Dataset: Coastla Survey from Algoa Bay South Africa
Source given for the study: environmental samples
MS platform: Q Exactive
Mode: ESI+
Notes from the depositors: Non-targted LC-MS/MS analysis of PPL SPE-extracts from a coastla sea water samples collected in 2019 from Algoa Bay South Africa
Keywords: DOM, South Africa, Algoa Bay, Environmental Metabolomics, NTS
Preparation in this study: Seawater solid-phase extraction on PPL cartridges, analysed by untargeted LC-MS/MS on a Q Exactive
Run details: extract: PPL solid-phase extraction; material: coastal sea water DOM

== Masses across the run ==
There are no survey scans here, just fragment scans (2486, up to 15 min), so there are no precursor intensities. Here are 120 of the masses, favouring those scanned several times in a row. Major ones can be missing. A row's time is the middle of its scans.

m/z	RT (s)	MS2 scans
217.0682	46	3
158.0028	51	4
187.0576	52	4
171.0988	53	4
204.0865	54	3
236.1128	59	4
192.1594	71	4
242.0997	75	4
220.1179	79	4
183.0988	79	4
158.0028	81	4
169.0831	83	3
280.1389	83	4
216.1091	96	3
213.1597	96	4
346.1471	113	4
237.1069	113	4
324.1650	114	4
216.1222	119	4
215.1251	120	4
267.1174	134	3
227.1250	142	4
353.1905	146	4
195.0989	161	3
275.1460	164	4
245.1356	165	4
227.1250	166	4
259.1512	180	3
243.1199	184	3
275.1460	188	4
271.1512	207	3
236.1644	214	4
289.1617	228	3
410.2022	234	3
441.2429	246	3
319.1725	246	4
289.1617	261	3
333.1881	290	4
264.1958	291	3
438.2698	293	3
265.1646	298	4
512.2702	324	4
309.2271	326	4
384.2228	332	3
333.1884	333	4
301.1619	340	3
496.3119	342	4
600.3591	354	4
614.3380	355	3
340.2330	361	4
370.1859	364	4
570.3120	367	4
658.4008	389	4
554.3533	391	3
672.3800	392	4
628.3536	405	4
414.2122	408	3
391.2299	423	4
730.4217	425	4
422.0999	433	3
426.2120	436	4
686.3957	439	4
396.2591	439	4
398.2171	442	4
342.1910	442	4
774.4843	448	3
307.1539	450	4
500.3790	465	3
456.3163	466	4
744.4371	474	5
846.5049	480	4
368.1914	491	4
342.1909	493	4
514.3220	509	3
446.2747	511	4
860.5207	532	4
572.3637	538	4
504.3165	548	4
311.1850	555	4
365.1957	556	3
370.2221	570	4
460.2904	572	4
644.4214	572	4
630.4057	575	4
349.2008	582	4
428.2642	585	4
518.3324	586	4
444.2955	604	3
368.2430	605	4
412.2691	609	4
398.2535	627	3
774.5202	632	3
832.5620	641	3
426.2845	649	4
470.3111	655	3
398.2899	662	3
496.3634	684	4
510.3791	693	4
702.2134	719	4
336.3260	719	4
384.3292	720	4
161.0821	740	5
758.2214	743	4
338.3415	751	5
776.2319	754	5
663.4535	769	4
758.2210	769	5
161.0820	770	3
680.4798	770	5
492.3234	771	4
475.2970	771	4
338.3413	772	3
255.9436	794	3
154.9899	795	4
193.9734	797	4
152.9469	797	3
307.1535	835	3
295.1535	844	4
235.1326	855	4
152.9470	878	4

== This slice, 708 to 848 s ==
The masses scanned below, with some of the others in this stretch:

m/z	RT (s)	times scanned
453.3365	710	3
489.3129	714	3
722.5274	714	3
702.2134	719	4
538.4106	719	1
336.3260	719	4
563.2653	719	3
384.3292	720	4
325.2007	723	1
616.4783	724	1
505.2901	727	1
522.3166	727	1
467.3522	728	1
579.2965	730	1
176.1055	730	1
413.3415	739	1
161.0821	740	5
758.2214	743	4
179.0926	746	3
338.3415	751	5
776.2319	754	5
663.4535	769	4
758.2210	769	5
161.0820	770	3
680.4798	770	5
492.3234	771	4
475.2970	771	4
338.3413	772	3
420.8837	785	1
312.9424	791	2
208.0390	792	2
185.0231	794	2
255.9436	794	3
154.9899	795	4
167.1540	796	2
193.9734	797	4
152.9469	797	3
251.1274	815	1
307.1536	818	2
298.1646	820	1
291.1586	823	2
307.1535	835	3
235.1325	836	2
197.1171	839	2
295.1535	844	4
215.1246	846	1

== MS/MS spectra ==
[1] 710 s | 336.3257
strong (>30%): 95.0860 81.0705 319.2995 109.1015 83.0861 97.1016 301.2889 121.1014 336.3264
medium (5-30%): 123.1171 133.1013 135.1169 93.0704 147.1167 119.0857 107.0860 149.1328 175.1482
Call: The ion is C22H42NO+.
Annotated peaks: 81.0705 C6H9+; 83.0861 C6H11+; 93.0704 C7H9+; 95.0860 C7H11+; 97.1016 C7H13+; 107.0860 C8H11+; 109.1015 C8H13+; 119.0857 C9H11+; 121.1014 C9H13+; 123.1171 C9H15+; 133.1013 C10H13+; 135.1169 C10H15+; 147.1167 C11H15+; 149.1328 C11H17+; 175.1482 C13H19+; 301.2889 C22H37+ (H2O + NH3 lost); 319.2995 C22H39O+ (NH3 lost); 336.3264 precursor

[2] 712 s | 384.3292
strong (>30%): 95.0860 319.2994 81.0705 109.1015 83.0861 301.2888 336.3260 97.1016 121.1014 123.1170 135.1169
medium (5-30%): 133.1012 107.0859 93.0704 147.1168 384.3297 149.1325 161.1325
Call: C23H46NOS+; most likely C23H45NOS as [M+H]+. No structure assigned.
Annotated peaks: 81.0705 C6H9+; 83.0861 C6H11+; 93.0704 C7H9+; 95.0860 C7H11+; 97.1016 C7H13+; 107.0859 C8H11+; 109.1015 C8H13+; 121.1014 C9H13+; 123.1170 C9H15+; 133.1012 C10H13+; 135.1169 C10H15+; 147.1168 C11H15+; 149.1325 C11H17+; 161.1325 C12H17+; 301.2888 C22H37+; 319.2994 C22H39O+; 336.3260 C22H42NO+ (CH4S lost); 384.3297 precursor

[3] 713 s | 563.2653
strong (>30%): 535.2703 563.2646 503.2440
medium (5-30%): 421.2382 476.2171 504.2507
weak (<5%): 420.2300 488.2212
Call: Ion formula probably C34H35N4O4+.
Ranked candidates for C34H34N4O4 [M+H]+: C=CC1=C(C)c2cc3[nH]c(cc4nc(cc5[nH]c(cc1n2)c(C)c5CCC(=O)O)C(CCOC=O)=C4C)c(C)c3C=C 0.20; other 0.80
Annotated peaks: 503.2440 C32H31N4O2+ (C2H4O2 lost); 535.2703 C33H35N4O3+ (CO lost); 563.2646 precursor

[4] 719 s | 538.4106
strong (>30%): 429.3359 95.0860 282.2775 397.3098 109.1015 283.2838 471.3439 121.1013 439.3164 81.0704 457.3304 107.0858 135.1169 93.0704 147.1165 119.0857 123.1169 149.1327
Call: Ion formula probably C31H56NO6+.
Annotated peaks: 81.0704 C6H9+; 93.0704 C7H9+; 95.0860 C7H11+; 107.0858 C8H11+; 109.1015 C8H13+; 119.0857 C9H11+; 121.1013 C9H13+; 123.1169 C9H15+; 135.1169 C10H15+; 147.1165 C11H15+; 149.1327 C11H17+; 429.3359 C28H45O3+

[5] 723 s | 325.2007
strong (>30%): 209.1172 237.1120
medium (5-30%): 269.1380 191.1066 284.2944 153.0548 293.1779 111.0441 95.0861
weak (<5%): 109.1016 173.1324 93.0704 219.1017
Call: C18H29O5+; most likely C18H28O5 as [M+H]+. No structure assigned.
Annotated peaks: 93.0704 C7H9+; 95.0861 C7H11+; 109.1016 C8H13+; 111.0441 C6H7O2+; 153.0548 C8H9O3+; 173.1324 C13H17+; 191.1066 C12H15O2+; 209.1172 C12H17O3+; 237.1120 C13H17O4+ (C5H12O lost); 269.1380 C14H21O5+ (C4H8 lost)

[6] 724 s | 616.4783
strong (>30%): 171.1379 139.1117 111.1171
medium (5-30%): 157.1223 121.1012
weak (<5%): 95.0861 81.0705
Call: Tentative formulas, best first: C34H66NO8+ 0.84. Under C34H66NO8+: fragment formulas: 171.1379 C10H19O2+, 157.1223 C9H17O2+, 139.1117 C9H15O+, 121.1012 C9H13+, 111.1171 C8H15+, 95.0861 C7H11+, 81.0705 C6H9+.

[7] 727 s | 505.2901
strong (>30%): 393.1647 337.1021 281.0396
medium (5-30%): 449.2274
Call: Ion formula probably C29H46O3PS+.
Ranked candidates for C29H45O3PS [M+H]+: CSP(=O)(Oc1ccc(C(C)(C)C)cc1C(C)(C)C)Oc1ccc(C(C)(C)C)cc1C(C)(C)C (in silico) 0.16; other 0.84
Annotated peaks: 281.0396 C13H14O3PS+; 337.1021 C17H22O3PS+; 393.1647 C21H30O3PS+; 449.2274 C25H38O3PS+ (C4H8 lost)

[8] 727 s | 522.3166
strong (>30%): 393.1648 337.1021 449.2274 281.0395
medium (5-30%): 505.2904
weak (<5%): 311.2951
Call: Ion formula probably C29H49NO3PS+. This ion alone may not settle the call.
Annotated peaks: 337.1021 C17H22O3PS+; 393.1648 C21H30O3PS+; 449.2274 C25H38O3PS+ (C4H11N lost); 505.2904 C29H46O3PS+ (NH3 lost)

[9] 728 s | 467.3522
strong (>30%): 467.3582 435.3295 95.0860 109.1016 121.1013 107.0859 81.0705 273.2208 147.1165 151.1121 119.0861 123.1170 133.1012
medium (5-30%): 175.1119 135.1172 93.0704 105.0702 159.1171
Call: Low-mass fragments fit 159.1171 C12H15+, 151.1121 C10H15O+, 135.1172 C10H15+, 133.1012 C10H13+, 123.1170 C9H15+, 121.1013 C9H13+, 119.0861 C9H11+, 109.1016 C8H13+, 107.0859 C8H11+, 105.0702 C8H9+, 95.0860 C7H11+, 93.0704 C7H9+.

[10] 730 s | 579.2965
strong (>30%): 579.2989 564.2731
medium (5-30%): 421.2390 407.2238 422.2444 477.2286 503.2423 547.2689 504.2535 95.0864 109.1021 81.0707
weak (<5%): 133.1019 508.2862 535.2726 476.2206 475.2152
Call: C35H39N4O4+; most likely C35H38N4O4 as [M+H]+. No structure assigned. A better scan would help confirm this.
Ranked candidates for C35H38N4O4 [M+H]+: CCC1=C(C)C2=NC1=CC1=C(C)C3=C(O)CC(=C4NC(=C(C)C5=NC(=C2)C(C(C)=O)=C5C)C(C)C4CCC(=O)OC)C3=N1 0.10; CCC(O)=C1C2=NC(=C1C)C=C1NC(=C3CC(=O)C4=C(C)C(=CC5=NC(=C2)C(C)=C5CC)N=C34)C(CCC(=O)OC)C1C 0.04; other 0.86
Annotated peaks: 81.0707 C6H9+; 95.0864 C7H11+; 109.1021 C8H13+; 133.1019 C10H13+; 407.2238 C27H27N4+; 422.2444 C25H32N3O3+; 477.2286 C30H29N4O2+; 504.2535 C34H34NO3+ (CH5N3O lost); 508.2862 C34H38NO3+ (CHN3O lost); 564.2731 C34H36N4O4+•; 579.2989 precursor

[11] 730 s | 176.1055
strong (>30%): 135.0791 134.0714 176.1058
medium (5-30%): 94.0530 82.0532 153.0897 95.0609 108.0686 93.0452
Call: Low-mass fragments fit 134.0714 C7H8N3+.

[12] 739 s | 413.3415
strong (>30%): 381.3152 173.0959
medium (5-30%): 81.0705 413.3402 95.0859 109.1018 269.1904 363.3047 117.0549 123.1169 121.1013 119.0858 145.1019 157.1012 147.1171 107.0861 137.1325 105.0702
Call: The ion is C28H45O2+.
Annotated peaks: 81.0705 C6H9+; 95.0859 C7H11+; 105.0702 C8H9+; 107.0861 C8H11+; 109.1018 C8H13+; 119.0858 C9H11+; 121.1013 C9H13+; 123.1169 C9H15+; 137.1325 C10H17+; 145.1019 C11H13+; 147.1171 C11H15+; 157.1012 C12H13+; 173.0959 C12H13O+; 269.1904 C19H25O+; 363.3047 C27H39+; 381.3152 C27H41O+ (CH4O lost); 413.3402 precursor

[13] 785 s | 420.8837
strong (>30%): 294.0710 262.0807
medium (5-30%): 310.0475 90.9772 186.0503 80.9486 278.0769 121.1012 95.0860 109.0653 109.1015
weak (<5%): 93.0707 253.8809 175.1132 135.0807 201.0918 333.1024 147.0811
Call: Likely inorganic or metal-containing ion. A better scan would help confirm this.

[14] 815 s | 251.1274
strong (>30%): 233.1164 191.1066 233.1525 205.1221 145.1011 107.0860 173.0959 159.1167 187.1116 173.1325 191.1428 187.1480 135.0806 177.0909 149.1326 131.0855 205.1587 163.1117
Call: Mass differences fit H2O to 233.1164, CH2O2 to 205.1221, C2H4O2 to 191.1066, CH2O2 + H2O to 187.1116. Low-mass fragments fit 173.1325 C13H17+, 163.1117 C11H15O+, 159.1167 C12H15+, 149.1326 C11H17+, 145.1011 C11H13+, 135.0806 C9H11O+, 131.0855 C10H11+, 107.0860 C8H11+.

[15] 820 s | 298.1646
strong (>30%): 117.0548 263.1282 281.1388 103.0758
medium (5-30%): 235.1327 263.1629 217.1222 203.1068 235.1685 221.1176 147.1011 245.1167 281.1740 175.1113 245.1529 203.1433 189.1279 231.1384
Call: C15H24NO5+; most likely C15H20O5 as [M+NH4]+. No structure assigned.
Annotated peaks: 103.0758 C5H11O2+; 117.0548 C5H9O3+; 147.1011 C7H15O3+; 175.1113 C12H15O+; 189.1279 C13H17O+; 203.1068 C13H15O2+; 203.1433 C14H19O+ (CH5NO4 lost); 217.1222 C14H17O2+; 221.1176 C13H17O3+ (C2H7NO2 lost); 235.1327 C14H19O3+ (CH5NO2 lost); 245.1167 C15H17O3+ (2 H2O + NH3 lost); 263.1282 C15H19O4+ (H2O + NH3 lost); 281.1388 C15H21O5+ (NH3 lost)

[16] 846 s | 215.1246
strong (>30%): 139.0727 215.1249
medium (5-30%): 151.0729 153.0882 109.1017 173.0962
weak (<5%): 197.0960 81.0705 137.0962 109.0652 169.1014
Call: C7H15N6O2+; most likely C7H14N6O2 as [M+H]+. No structure assigned.

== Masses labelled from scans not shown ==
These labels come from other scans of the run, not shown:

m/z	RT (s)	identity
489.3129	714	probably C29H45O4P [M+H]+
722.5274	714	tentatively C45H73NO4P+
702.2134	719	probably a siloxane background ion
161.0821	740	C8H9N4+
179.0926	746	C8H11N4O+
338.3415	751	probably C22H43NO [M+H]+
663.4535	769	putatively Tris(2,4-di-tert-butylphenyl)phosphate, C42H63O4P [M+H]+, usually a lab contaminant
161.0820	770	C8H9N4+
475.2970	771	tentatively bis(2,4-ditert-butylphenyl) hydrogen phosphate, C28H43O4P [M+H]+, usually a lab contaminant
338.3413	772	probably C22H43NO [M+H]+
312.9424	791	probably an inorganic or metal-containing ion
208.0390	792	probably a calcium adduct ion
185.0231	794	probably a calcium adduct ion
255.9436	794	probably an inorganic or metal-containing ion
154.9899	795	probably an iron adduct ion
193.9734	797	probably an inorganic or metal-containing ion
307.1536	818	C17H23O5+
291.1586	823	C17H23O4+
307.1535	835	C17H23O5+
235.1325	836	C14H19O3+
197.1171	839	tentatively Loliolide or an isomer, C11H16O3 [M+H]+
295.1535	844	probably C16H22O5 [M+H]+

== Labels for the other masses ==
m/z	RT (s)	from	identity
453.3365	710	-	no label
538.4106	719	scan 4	tentatively C31H56NO6+
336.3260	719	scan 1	C22H42NO+
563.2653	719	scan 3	tentatively C34H35N4O4+
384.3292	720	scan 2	probably C23H45NOS [M+H]+
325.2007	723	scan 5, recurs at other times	probably C18H28O5 [M+H]+ (perhaps background, or a peak's tail)
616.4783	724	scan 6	no label
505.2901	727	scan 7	tentatively C29H46O3PS+
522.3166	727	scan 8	tentatively C29H49NO3PS+
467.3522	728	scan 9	no label
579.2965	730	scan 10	probably C35H38N4O4 [M+H]+
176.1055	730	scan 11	no label
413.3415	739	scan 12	C28H45O2+
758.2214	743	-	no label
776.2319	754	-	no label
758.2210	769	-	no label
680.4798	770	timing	probably [M+NH4]+ of the molecule that gives 663.4535 (putatively Tris(2,4-di-tert-butylphenyl)phosphate), usually a lab contaminant
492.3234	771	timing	probably [M+NH4]+ of the molecule that gives 475.2970 (C28H43O4P), usually a lab contaminant
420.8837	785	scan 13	probably an inorganic or metal-containing ion
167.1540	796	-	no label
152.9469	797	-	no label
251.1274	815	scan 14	no label
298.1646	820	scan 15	probably C15H20O5 [M+NH4]+
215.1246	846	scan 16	probably C7H14N6O2 [M+H]+

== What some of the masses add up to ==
- At 769 s, 2 masses probably come from one molecule, putatively Tris(2,4-di-tert-butylphenyl)phosphate (C42H63O4P), usually a lab contaminant: 663.4535 [M+H]+ and 680.4798 [M+NH4]+.
- At 771 s, 2 masses probably come from one molecule, tentatively bis(2,4-ditert-butylphenyl) hydrogen phosphate (C28H43O4P), usually a lab contaminant: 475.2970 [M+H]+ and 492.3234 [M+NH4]+.